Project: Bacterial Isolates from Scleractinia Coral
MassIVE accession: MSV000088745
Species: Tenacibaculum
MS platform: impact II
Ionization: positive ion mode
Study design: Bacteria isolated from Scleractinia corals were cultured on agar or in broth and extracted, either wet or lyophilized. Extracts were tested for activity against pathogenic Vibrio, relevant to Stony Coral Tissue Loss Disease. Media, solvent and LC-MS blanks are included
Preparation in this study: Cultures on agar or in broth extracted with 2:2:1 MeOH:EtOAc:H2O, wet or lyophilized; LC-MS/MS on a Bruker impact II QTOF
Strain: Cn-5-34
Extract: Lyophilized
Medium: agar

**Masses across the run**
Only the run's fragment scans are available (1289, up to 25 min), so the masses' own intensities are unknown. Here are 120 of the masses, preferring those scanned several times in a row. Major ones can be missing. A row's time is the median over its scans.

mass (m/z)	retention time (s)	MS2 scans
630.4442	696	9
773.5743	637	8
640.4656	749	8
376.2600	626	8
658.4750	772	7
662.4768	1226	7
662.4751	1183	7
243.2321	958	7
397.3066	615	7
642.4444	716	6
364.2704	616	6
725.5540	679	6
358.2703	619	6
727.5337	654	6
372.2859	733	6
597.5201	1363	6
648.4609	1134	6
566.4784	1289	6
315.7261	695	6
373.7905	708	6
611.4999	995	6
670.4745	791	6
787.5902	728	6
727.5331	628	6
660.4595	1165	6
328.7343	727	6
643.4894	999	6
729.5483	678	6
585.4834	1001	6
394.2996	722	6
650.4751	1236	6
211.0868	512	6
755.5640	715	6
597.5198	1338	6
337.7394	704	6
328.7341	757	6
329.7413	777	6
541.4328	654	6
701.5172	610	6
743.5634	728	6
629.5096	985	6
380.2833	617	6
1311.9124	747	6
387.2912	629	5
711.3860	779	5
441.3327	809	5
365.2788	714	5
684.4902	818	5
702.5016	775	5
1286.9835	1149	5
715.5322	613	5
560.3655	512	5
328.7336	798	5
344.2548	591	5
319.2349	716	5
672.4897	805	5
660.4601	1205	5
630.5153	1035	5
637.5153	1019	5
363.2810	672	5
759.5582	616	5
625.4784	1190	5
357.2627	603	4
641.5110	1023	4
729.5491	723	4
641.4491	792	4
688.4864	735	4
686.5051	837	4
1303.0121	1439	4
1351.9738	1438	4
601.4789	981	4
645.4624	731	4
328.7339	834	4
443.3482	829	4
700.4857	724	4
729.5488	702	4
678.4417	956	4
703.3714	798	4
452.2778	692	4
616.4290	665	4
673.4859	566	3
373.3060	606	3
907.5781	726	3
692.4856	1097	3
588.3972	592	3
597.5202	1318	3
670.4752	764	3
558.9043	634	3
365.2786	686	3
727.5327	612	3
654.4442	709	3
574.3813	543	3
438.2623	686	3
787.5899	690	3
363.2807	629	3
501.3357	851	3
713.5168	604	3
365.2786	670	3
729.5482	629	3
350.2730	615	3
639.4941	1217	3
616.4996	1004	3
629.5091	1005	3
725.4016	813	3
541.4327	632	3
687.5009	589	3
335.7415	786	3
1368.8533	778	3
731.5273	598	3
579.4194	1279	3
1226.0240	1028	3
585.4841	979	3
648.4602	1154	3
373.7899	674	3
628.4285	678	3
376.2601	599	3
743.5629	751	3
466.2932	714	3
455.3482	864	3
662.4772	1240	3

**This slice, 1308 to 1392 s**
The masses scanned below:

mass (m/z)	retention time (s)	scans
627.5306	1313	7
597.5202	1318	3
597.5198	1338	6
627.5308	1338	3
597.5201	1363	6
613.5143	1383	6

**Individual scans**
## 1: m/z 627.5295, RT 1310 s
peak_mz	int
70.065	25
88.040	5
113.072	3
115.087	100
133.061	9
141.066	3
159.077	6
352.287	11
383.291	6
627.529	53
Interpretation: Tentative composition C36H71N2O6+. Estimated probability 0.66. Class: Carboxylic acids and derivatives.
Peaks:
- 627.529 C36H71N2O6+ precursor
- 383.291 C21H39N2O4+
- 352.287 C21H38NO3+
- 159.077 C6H11N2O3+
- 133.061 C4H9N2O3+
- 115.087 C5H11N2O+
- 88.040 C3H6NO2+
- 70.065 C4H8N+

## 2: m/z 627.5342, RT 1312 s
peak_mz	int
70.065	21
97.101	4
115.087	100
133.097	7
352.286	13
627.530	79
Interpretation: Ion C36H71N2O6+, likely [M+H]+ of C36H70N2O6; structure open. Estimated probability 0.86. Class: Carboxylic acids and derivatives. A better scan would help confirm this.
Peaks:
- 627.530 C36H71N2O6+ precursor
- 352.286 C21H38NO3+
- 133.097 C5H13N2O2+
- 115.087 C5H11N2O+
- 70.065 C4H8N+

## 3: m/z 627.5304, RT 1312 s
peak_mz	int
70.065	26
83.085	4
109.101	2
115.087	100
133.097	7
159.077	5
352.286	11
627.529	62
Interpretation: Tentative composition C36H71N2O6+. Estimated probability 0.66. Class: Carboxylic acids and derivatives.
Peaks:
- 627.529 C36H71N2O6+ precursor
- 352.286 C21H38NO3+
- 159.077 C6H11N2O3+
- 133.097 C5H13N2O2+
- 115.087 C5H11N2O+
- 70.065 C4H8N+

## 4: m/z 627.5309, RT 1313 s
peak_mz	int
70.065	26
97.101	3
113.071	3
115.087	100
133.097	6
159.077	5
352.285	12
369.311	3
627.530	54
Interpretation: Ion C36H71N2O6+, likely [M+H]+ of C36H70N2O6; structure open. Estimated probability 0.89. Class: Carboxylic acids and derivatives.
Peaks:
- 627.530 C36H71N2O6+ precursor
- 352.285 C21H38NO3+
- 159.077 C6H11N2O3+
- 133.097 C5H13N2O2+
- 115.087 C5H11N2O+
- 70.065 C4H8N+

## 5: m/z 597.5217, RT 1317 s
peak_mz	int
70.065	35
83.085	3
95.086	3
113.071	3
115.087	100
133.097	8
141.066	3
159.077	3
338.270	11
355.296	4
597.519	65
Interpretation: Ion C35H69N2O5+, likely [M+H]+ of C35H68N2O5; structure open. Estimated probability 0.97. Class: Carboxylic acids and derivatives.
Candidates for C35H68N2O5 [M+H]+, with the chance of each:
- CCCCCCCCCCCCC(CC(=O)NC(CCCN)C(=O)O)OC(=O)CCCCCCCCCCCC(C)C (in silico) (0.10)
- CC(C)CCCCCCCCCCCC(=O)OC(CCCCCCCCCC(C)C)CC(=O)NC(CCCN)C(=O)O (in silico) (0.05)
- CCCCCCCCCCCCCCC(=O)OC(CCCCCCC)CCCCCCC(=O)NC(CCCN)C(=O)O (0.03)
- 5-amino-2-(9-undecanoyloxynonadecanoylamino)pentanoic acid, CCCCCCCCCCC(=O)OC(CCCCCCCCCC)CCCCCCCC(=O)NC(CCCN)C(=O)O (0.03)
- none of these (0.79)
Peaks:
- 597.519 C35H69N2O5+ precursor
- 338.270 C20H36NO3+
- 133.097 C5H13N2O2+
- 115.087 C5H11N2O+
- 70.065 C4H8N+

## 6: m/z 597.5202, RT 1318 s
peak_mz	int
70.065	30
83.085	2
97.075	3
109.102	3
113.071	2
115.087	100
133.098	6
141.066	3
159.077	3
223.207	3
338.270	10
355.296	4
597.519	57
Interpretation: Ion C35H69N2O5+, likely [M+H]+ of C35H68N2O5; structure open. Estimated probability 0.97. Class: Carboxylic acids and derivatives.
Candidates for C35H68N2O5 [M+H]+, with the chance of each:
- CCCCCCCCCCCCC(CC(=O)NC(CCCN)C(=O)O)OC(=O)CCCCCCCCCCCC(C)C (in silico) (0.10)
- CC(C)CCCCCCCCCCCC(=O)OC(CCCCCCCCCC(C)C)CC(=O)NC(CCCN)C(=O)O (in silico) (0.05)
- CCCCCCCCCCCCCCC(=O)OC(CCCCCCC)CCCCCCC(=O)NC(CCCN)C(=O)O (0.03)
- 5-amino-2-(9-undecanoyloxynonadecanoylamino)pentanoic acid, CCCCCCCCCCC(=O)OC(CCCCCCCCCC)CCCCCCCC(=O)NC(CCCN)C(=O)O (0.03)
- none of these (0.79)
Peaks:
- 597.519 C35H69N2O5+ precursor
- 355.296 C20H39N2O3+
- 338.270 C20H36NO3+
- 133.098 C5H13N2O2+
- 115.087 C5H11N2O+
- 70.065 C4H8N+

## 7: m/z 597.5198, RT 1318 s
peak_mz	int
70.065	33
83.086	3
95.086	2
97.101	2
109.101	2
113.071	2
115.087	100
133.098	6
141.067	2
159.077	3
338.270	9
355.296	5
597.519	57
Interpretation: Ion C35H69N2O5+, likely [M+H]+ of C35H68N2O5; structure open. Estimated probability 0.97. Class: Carboxylic acids and derivatives.
Candidates for C35H68N2O5 [M+H]+, with the chance of each:
- CCCCCCCCCCCCC(CC(=O)NC(CCCN)C(=O)O)OC(=O)CCCCCCCCCCCC(C)C (in silico) (0.10)
- CC(C)CCCCCCCCCCCC(=O)OC(CCCCCCCCCC(C)C)CC(=O)NC(CCCN)C(=O)O (in silico) (0.05)
- CCCCCCCCCCCCCCC(=O)OC(CCCCCCC)CCCCCCC(=O)NC(CCCN)C(=O)O (0.03)
- 5-amino-2-(9-undecanoyloxynonadecanoylamino)pentanoic acid, CCCCCCCCCCC(=O)OC(CCCCCCCCCC)CCCCCCCC(=O)NC(CCCN)C(=O)O (0.03)
- none of these (0.79)
Peaks:
- 597.519 C35H69N2O5+ precursor
- 355.296 C20H39N2O3+
- 338.270 C20H36NO3+
- 133.098 C5H13N2O2+
- 115.087 C5H11N2O+
- 70.065 C4H8N+

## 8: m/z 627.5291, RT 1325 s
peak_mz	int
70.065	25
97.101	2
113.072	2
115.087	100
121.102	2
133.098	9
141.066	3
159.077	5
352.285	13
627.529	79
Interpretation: Tentative composition C36H71N2O6+. Estimated probability 0.66. Class: Carboxylic acids and derivatives.
Peaks:
- 627.529 C36H71N2O6+ precursor
- 352.285 C21H38NO3+
- 159.077 C6H11N2O3+
- 133.098 C5H13N2O2+
- 115.087 C5H11N2O+
- 70.065 C4H8N+

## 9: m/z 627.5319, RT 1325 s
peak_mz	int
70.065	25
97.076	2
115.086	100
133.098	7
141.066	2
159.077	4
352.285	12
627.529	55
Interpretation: Ion C36H71N2O6+, likely [M+H]+ of C36H70N2O6; structure open. Estimated probability 0.89. Class: Carboxylic acids and derivatives.
Peaks:
- 627.529 C36H71N2O6+ precursor
- 352.285 C21H38NO3+
- 159.077 C6H11N2O3+
- 133.098 C5H13N2O2+
- 115.086 C5H11N2O+
- 70.065 C4H8N+

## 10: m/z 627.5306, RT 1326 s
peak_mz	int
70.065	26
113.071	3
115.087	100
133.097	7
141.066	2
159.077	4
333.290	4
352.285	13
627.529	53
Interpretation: Ion C36H71N2O6+, likely [M+H]+ of C36H70N2O6; structure open. Estimated probability 0.90. Class: Carboxylic acids and derivatives.
Peaks:
- 627.529 C36H71N2O6+ precursor
- 352.285 C21H38NO3+
- 333.290 C21H37N2O+
- 159.077 C6H11N2O3+
- 133.097 C5H13N2O2+
- 115.087 C5H11N2O+
- 70.065 C4H8N+

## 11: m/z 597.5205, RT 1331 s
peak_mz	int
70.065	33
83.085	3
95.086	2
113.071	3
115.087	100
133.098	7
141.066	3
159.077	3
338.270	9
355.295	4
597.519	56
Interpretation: Ion C35H69N2O5+, likely [M+H]+ of C35H68N2O5; structure open. Estimated probability 0.97. Class: Carboxylic acids and derivatives.
Candidates for C35H68N2O5 [M+H]+, with the chance of each:
- CCCCCCCCCCCCC(CC(=O)NC(CCCN)C(=O)O)OC(=O)CCCCCCCCCCCC(C)C (in silico) (0.10)
- CC(C)CCCCCCCCCCCC(=O)OC(CCCCCCCCCC(C)C)CC(=O)NC(CCCN)C(=O)O (in silico) (0.05)
- CCCCCCCCCCCCCCC(=O)OC(CCCCCCC)CCCCCCC(=O)NC(CCCN)C(=O)O (0.03)
- 5-amino-2-(9-undecanoyloxynonadecanoylamino)pentanoic acid, CCCCCCCCCCC(=O)OC(CCCCCCCCCC)CCCCCCCC(=O)NC(CCCN)C(=O)O (0.03)
- none of these (0.79)
Peaks:
- 597.519 C35H69N2O5+ precursor
- 338.270 C20H36NO3+
- 133.098 C5H13N2O2+
- 115.087 C5H11N2O+
- 70.065 C4H8N+

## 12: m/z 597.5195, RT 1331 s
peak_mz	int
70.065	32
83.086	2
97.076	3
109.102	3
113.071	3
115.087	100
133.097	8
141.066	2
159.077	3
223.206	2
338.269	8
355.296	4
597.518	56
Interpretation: Ion C35H69N2O5+, likely [M+H]+ of C35H68N2O5; structure open. Estimated probability 0.97. Class: Carboxylic acids and derivatives.
Candidates for C35H68N2O5 [M+H]+, with the chance of each:
- CCCCCCCCCCCCC(CC(=O)NC(CCCN)C(=O)O)OC(=O)CCCCCCCCCCCC(C)C (in silico) (0.10)
- CC(C)CCCCCCCCCCCC(=O)OC(CCCCCCCCCC(C)C)CC(=O)NC(CCCN)C(=O)O (in silico) (0.05)
- CCCCCCCCCCCCCCC(=O)OC(CCCCCCC)CCCCCCC(=O)NC(CCCN)C(=O)O (0.03)
- 5-amino-2-(9-undecanoyloxynonadecanoylamino)pentanoic acid, CCCCCCCCCCC(=O)OC(CCCCCCCCCC)CCCCCCCC(=O)NC(CCCN)C(=O)O (0.03)
- none of these (0.79)
Peaks:
- 597.518 C35H69N2O5+ precursor
- 338.269 C20H36NO3+
- 133.097 C5H13N2O2+
- 115.087 C5H11N2O+
- 70.065 C4H8N+

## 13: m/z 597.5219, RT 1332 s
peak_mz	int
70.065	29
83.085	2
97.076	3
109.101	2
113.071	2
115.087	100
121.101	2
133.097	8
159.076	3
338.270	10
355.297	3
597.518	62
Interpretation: Ion C35H69N2O5+, likely [M+H]+ of C35H68N2O5; structure open. Estimated probability 0.96. Class: Carboxylic acids and derivatives.
Candidates for C35H68N2O5 [M+H]+, with the chance of each:
- CCCCCCCCCCCCC(CC(=O)NC(CCCN)C(=O)O)OC(=O)CCCCCCCCCCCC(C)C (in silico) (0.10)
- CC(C)CCCCCCCCCCCC(=O)OC(CCCCCCCCCC(C)C)CC(=O)NC(CCCN)C(=O)O (in silico) (0.05)
- CCCCCCCCCCCCCCC(=O)OC(CCCCCCC)CCCCCCC(=O)NC(CCCN)C(=O)O (0.03)
- 5-amino-2-(9-undecanoyloxynonadecanoylamino)pentanoic acid, CCCCCCCCCCC(=O)OC(CCCCCCCCCC)CCCCCCCC(=O)NC(CCCN)C(=O)O (0.03)
- none of these (0.79)
Peaks:
- 597.518 C35H69N2O5+ precursor
- 338.270 C20H36NO3+
- 133.097 C5H13N2O2+
- 115.087 C5H11N2O+
- 70.065 C4H8N+

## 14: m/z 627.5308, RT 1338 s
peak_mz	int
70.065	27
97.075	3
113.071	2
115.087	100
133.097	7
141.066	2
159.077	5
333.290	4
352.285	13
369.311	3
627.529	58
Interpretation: Ion C36H71N2O6+, likely [M+H]+ of C36H70N2O6; structure open. Estimated probability 0.90. Class: Carboxylic acids and derivatives.
Peaks:
- 627.529 C36H71N2O6+ precursor
- 352.285 C21H38NO3+
- 159.077 C6H11N2O3+
- 133.097 C5H13N2O2+
- 115.087 C5H11N2O+
- 70.065 C4H8N+

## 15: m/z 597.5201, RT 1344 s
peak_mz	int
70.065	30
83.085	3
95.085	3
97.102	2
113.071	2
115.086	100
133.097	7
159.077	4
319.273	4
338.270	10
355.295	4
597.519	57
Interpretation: Ion C35H69N2O5+, likely [M+H]+ of C35H68N2O5; structure open. Estimated probability 0.97. Class: Carboxylic acids and derivatives.
Candidates for C35H68N2O5 [M+H]+, with the chance of each:
- CCCCCCCCCCCCC(CC(=O)NC(CCCN)C(=O)O)OC(=O)CCCCCCCCCCCC(C)C (in silico) (0.10)
- CC(C)CCCCCCCCCCCC(=O)OC(CCCCCCCCCC(C)C)CC(=O)NC(CCCN)C(=O)O (in silico) (0.05)
- CCCCCCCCCCCCCCC(=O)OC(CCCCCCC)CCCCCCC(=O)NC(CCCN)C(=O)O (0.03)
- 5-amino-2-(9-undecanoyloxynonadecanoylamino)pentanoic acid, CCCCCCCCCCC(=O)OC(CCCCCCCCCC)CCCCCCCC(=O)NC(CCCN)C(=O)O (0.03)
- none of these (0.79)
Peaks:
- 597.519 C35H69N2O5+ precursor
- 338.270 C20H36NO3+
- 319.273 C20H35N2O+
- 133.097 C5H13N2O2+
- 115.086 C5H11N2O+
- 70.065 C4H8N+

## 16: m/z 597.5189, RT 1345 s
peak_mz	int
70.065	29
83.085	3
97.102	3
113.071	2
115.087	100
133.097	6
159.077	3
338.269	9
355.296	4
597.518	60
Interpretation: Ion C35H69N2O5+, likely [M+H]+ of C35H68N2O5; structure open. Estimated probability 0.97. Class: Carboxylic acids and derivatives.
Candidates for C35H68N2O5 [M+H]+, with the chance of each:
- CCCCCCCCCCCCC(CC(=O)NC(CCCN)C(=O)O)OC(=O)CCCCCCCCCCCC(C)C (in silico) (0.10)
- CC(C)CCCCCCCCCCCC(=O)OC(CCCCCCCCCC(C)C)CC(=O)NC(CCCN)C(=O)O (in silico) (0.05)
- CCCCCCCCCCCCCCC(=O)OC(CCCCCCC)CCCCCCC(=O)NC(CCCN)C(=O)O (0.03)
- 5-amino-2-(9-undecanoyloxynonadecanoylamino)pentanoic acid, CCCCCCCCCCC(=O)OC(CCCCCCCCCC)CCCCCCCC(=O)NC(CCCN)C(=O)O (0.03)
- none of these (0.79)
Peaks:
- 597.518 C35H69N2O5+ precursor
- 355.296 C20H39N2O3+
- 338.269 C20H36NO3+
- 133.097 C5H13N2O2+
- 115.087 C5H11N2O+
- 70.065 C4H8N+

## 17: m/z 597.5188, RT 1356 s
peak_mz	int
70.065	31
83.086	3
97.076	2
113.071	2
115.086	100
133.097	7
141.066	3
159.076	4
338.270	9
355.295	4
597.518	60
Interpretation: Ion C35H69N2O5+, likely [M+H]+ of C35H68N2O5; structure open. Estimated probability 0.97. Class: Carboxylic acids and derivatives.
Candidates for C35H68N2O5 [M+H]+, with the chance of each:
- CCCCCCCCCCCCC(CC(=O)NC(CCCN)C(=O)O)OC(=O)CCCCCCCCCCCC(C)C (in silico) (0.10)
- CC(C)CCCCCCCCCCCC(=O)OC(CCCCCCCCCC(C)C)CC(=O)NC(CCCN)C(=O)O (in silico) (0.05)
- CCCCCCCCCCCCCCC(=O)OC(CCCCCCC)CCCCCCC(=O)NC(CCCN)C(=O)O (0.03)
- 5-amino-2-(9-undecanoyloxynonadecanoylamino)pentanoic acid, CCCCCCCCCCC(=O)OC(CCCCCCCCCC)CCCCCCCC(=O)NC(CCCN)C(=O)O (0.03)
- none of these (0.79)
Peaks:
- 597.518 C35H69N2O5+ precursor
- 355.295 C20H39N2O3+
- 338.270 C20H36NO3+
- 133.097 C5H13N2O2+
- 115.086 C5H11N2O+
- 70.065 C4H8N+

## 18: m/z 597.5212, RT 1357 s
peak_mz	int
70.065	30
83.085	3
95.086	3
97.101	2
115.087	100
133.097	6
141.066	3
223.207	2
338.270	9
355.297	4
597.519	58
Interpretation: Ion C35H69N2O5+, likely [M+H]+ of C35H68N2O5; structure open. Estimated probability 0.97. Class: Carboxylic acids and derivatives.
Candidates for C35H68N2O5 [M+H]+, with the chance of each:
- CCCCCCCCCCCCC(CC(=O)NC(CCCN)C(=O)O)OC(=O)CCCCCCCCCCCC(C)C (in silico) (0.10)
- CC(C)CCCCCCCCCCCC(=O)OC(CCCCCCCCCC(C)C)CC(=O)NC(CCCN)C(=O)O (in silico) (0.05)
- CCCCCCCCCCCCCCC(=O)OC(CCCCCCC)CCCCCCC(=O)NC(CCCN)C(=O)O (0.03)
- 5-amino-2-(9-undecanoyloxynonadecanoylamino)pentanoic acid, CCCCCCCCCCC(=O)OC(CCCCCCCCCC)CCCCCCCC(=O)NC(CCCN)C(=O)O (0.03)
- none of these (0.79)
Peaks:
- 597.519 C35H69N2O5+ precursor
- 338.270 C20H36NO3+
- 133.097 C5H13N2O2+
- 115.087 C5H11N2O+
- 70.065 C4H8N+

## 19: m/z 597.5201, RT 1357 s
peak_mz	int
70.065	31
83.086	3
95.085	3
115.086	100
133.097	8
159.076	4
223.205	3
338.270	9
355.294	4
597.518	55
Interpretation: Ion C35H69N2O5+, likely [M+H]+ of C35H68N2O5; structure open. Estimated probability 0.97. Class: Carboxylic acids and derivatives.
Candidates for C35H68N2O5 [M+H]+, with the chance of each:
- CCCCCCCCCCCCC(CC(=O)NC(CCCN)C(=O)O)OC(=O)CCCCCCCCCCCC(C)C (in silico) (0.10)
- CC(C)CCCCCCCCCCCC(=O)OC(CCCCCCCCCC(C)C)CC(=O)NC(CCCN)C(=O)O (in silico) (0.05)
- CCCCCCCCCCCCCCC(=O)OC(CCCCCCC)CCCCCCC(=O)NC(CCCN)C(=O)O (0.03)
- 5-amino-2-(9-undecanoyloxynonadecanoylamino)pentanoic acid, CCCCCCCCCCC(=O)OC(CCCCCCCCCC)CCCCCCCC(=O)NC(CCCN)C(=O)O (0.03)
- none of these (0.79)
Peaks:
- 597.518 C35H69N2O5+ precursor
- 355.294 C20H39N2O3+
- 338.270 C20H36NO3+
- 133.097 C5H13N2O2+
- 115.086 C5H11N2O+
- 70.065 C4H8N+

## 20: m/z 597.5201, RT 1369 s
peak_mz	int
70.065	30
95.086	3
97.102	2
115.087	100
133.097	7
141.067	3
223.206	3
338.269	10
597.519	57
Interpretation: Ion C35H69N2O5+, likely [M+H]+ of C35H68N2O5; structure open. Estimated probability 0.96. Class: Carboxylic acids and derivatives.
Candidates for C35H68N2O5 [M+H]+, with the chance of each:
- CCCCCCCCCCCCC(CC(=O)NC(CCCN)C(=O)O)OC(=O)CCCCCCCCCCCC(C)C (in silico) (0.10)
- CC(C)CCCCCCCCCCCC(=O)OC(CCCCCCCCCC(C)C)CC(=O)NC(CCCN)C(=O)O (in silico) (0.05)
- CCCCCCCCCCCCCCC(=O)OC(CCCCCCC)CCCCCCC(=O)NC(CCCN)C(=O)O (0.03)
- 5-amino-2-(9-undecanoyloxynonadecanoylamino)pentanoic acid, CCCCCCCCCCC(=O)OC(CCCCCCCCCC)CCCCCCCC(=O)NC(CCCN)C(=O)O (0.03)
- none of these (0.79)
Peaks:
- 597.519 C35H69N2O5+ precursor
- 338.269 C20H36NO3+
- 133.097 C5H13N2O2+
- 115.087 C5H11N2O+
- 70.065 C4H8N+

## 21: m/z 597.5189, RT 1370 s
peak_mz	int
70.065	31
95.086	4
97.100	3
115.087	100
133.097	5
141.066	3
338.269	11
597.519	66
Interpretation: Ion C35H69N2O5+, likely [M+H]+ of C35H68N2O5; structure open. Estimated probability 0.96. Class: Carboxylic acids and derivatives.
Candidates for C35H68N2O5 [M+H]+, with the chance of each:
- CCCCCCCCCCCCC(CC(=O)NC(CCCN)C(=O)O)OC(=O)CCCCCCCCCCCC(C)C (in silico) (0.10)
- CC(C)CCCCCCCCCCCC(=O)OC(CCCCCCCCCC(C)C)CC(=O)NC(CCCN)C(=O)O (in silico) (0.05)
- CCCCCCCCCCCCCCC(=O)OC(CCCCCCC)CCCCCCC(=O)NC(CCCN)C(=O)O (0.03)
- 5-amino-2-(9-undecanoyloxynonadecanoylamino)pentanoic acid, CCCCCCCCCCC(=O)OC(CCCCCCCCCC)CCCCCCCC(=O)NC(CCCN)C(=O)O (0.03)
- none of these (0.79)
Peaks:
- 597.519 C35H69N2O5+ precursor
- 338.269 C20H36NO3+
- 133.097 C5H13N2O2+
- 115.087 C5H11N2O+
- 95.086 C7H11+
- 70.065 C4H8N+

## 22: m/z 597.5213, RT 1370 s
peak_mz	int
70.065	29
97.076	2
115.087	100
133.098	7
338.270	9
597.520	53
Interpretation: Ion C35H69N2O5+, likely [M+H]+ of C35H68N2O5; structure open. Estimated probability 0.98. Class: Carboxylic acids and derivatives.
Candidates for C35H68N2O5 [M+H]+, with the chance of each:
- 5-amino-2-(9-dodecanoyloxyoctadecanoylamino)pentanoic acid, CCCCCCCCCCCC(=O)OC(CCCCCCCCC)CCCCCCCC(=O)NC(CCCN)C(=O)O (0.13)
- 5-amino-2-(9-decanoyloxyicosanoylamino)pentanoic acid, CCCCCCCCCCCC(CCCCCCCC(=O)NC(CCCN)C(=O)O)OC(=O)CCCCCCCCC (0.12)
- 5-amino-2-(9-undecanoyloxynonadecanoylamino)pentanoic acid, CCCCCCCCCCC(=O)OC(CCCCCCCCCC)CCCCCCCC(=O)NC(CCCN)C(=O)O (0.11)
- CCCCCCCCCCCCCCCC(=O)OC(CCCCCC)CCCCCCC(=O)NC(CCCN)C(=O)O (0.04)
- none of these (0.60)
Peaks:
- 597.520 C35H69N2O5+ precursor
- 338.270 C20H36NO3+
- 133.098 C5H13N2O2+
- 115.087 C5H11N2O+
- 70.065 C4H8N+

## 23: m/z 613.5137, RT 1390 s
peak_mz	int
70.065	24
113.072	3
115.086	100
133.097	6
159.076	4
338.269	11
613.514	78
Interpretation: Ion C35H69N2O6+, likely [M+H]+ of C35H68N2O6; structure open. Estimated probability 0.92. Class: Carboxylic acids and derivatives. A better scan would help confirm this.
Candidates for C35H68N2O6 [M+H]+, with the chance of each:
- CC(C)CCCCCCCCCC(O)CC(=O)OC(CCCCCCCCCC(C)C)CC(=O)NC(CCCN)C(=O)O (in silico) (0.12)
- none of these (0.88)
Peaks:
- 613.514 C35H69N2O6+ precursor
- 338.269 C20H36NO3+
- 133.097 C5H13N2O2+
- 115.086 C5H11N2O+
- 70.065 C4H8N+

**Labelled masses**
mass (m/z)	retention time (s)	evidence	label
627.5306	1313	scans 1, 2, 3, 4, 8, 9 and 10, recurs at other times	probably C36H70N2O6 [M+H]+ (perhaps background, or a peak's tail)
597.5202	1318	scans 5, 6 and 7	probably C35H68N2O5 [M+H]+
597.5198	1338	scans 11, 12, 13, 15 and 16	probably C35H68N2O5 [M+H]+
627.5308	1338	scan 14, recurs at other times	probably C36H70N2O6 [M+H]+ (perhaps background, or a peak's tail)
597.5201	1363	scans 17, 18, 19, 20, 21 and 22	probably C35H68N2O5 [M+H]+
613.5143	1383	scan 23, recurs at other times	probably C35H68N2O6 [M+H]+ (perhaps background, or a peak's tail)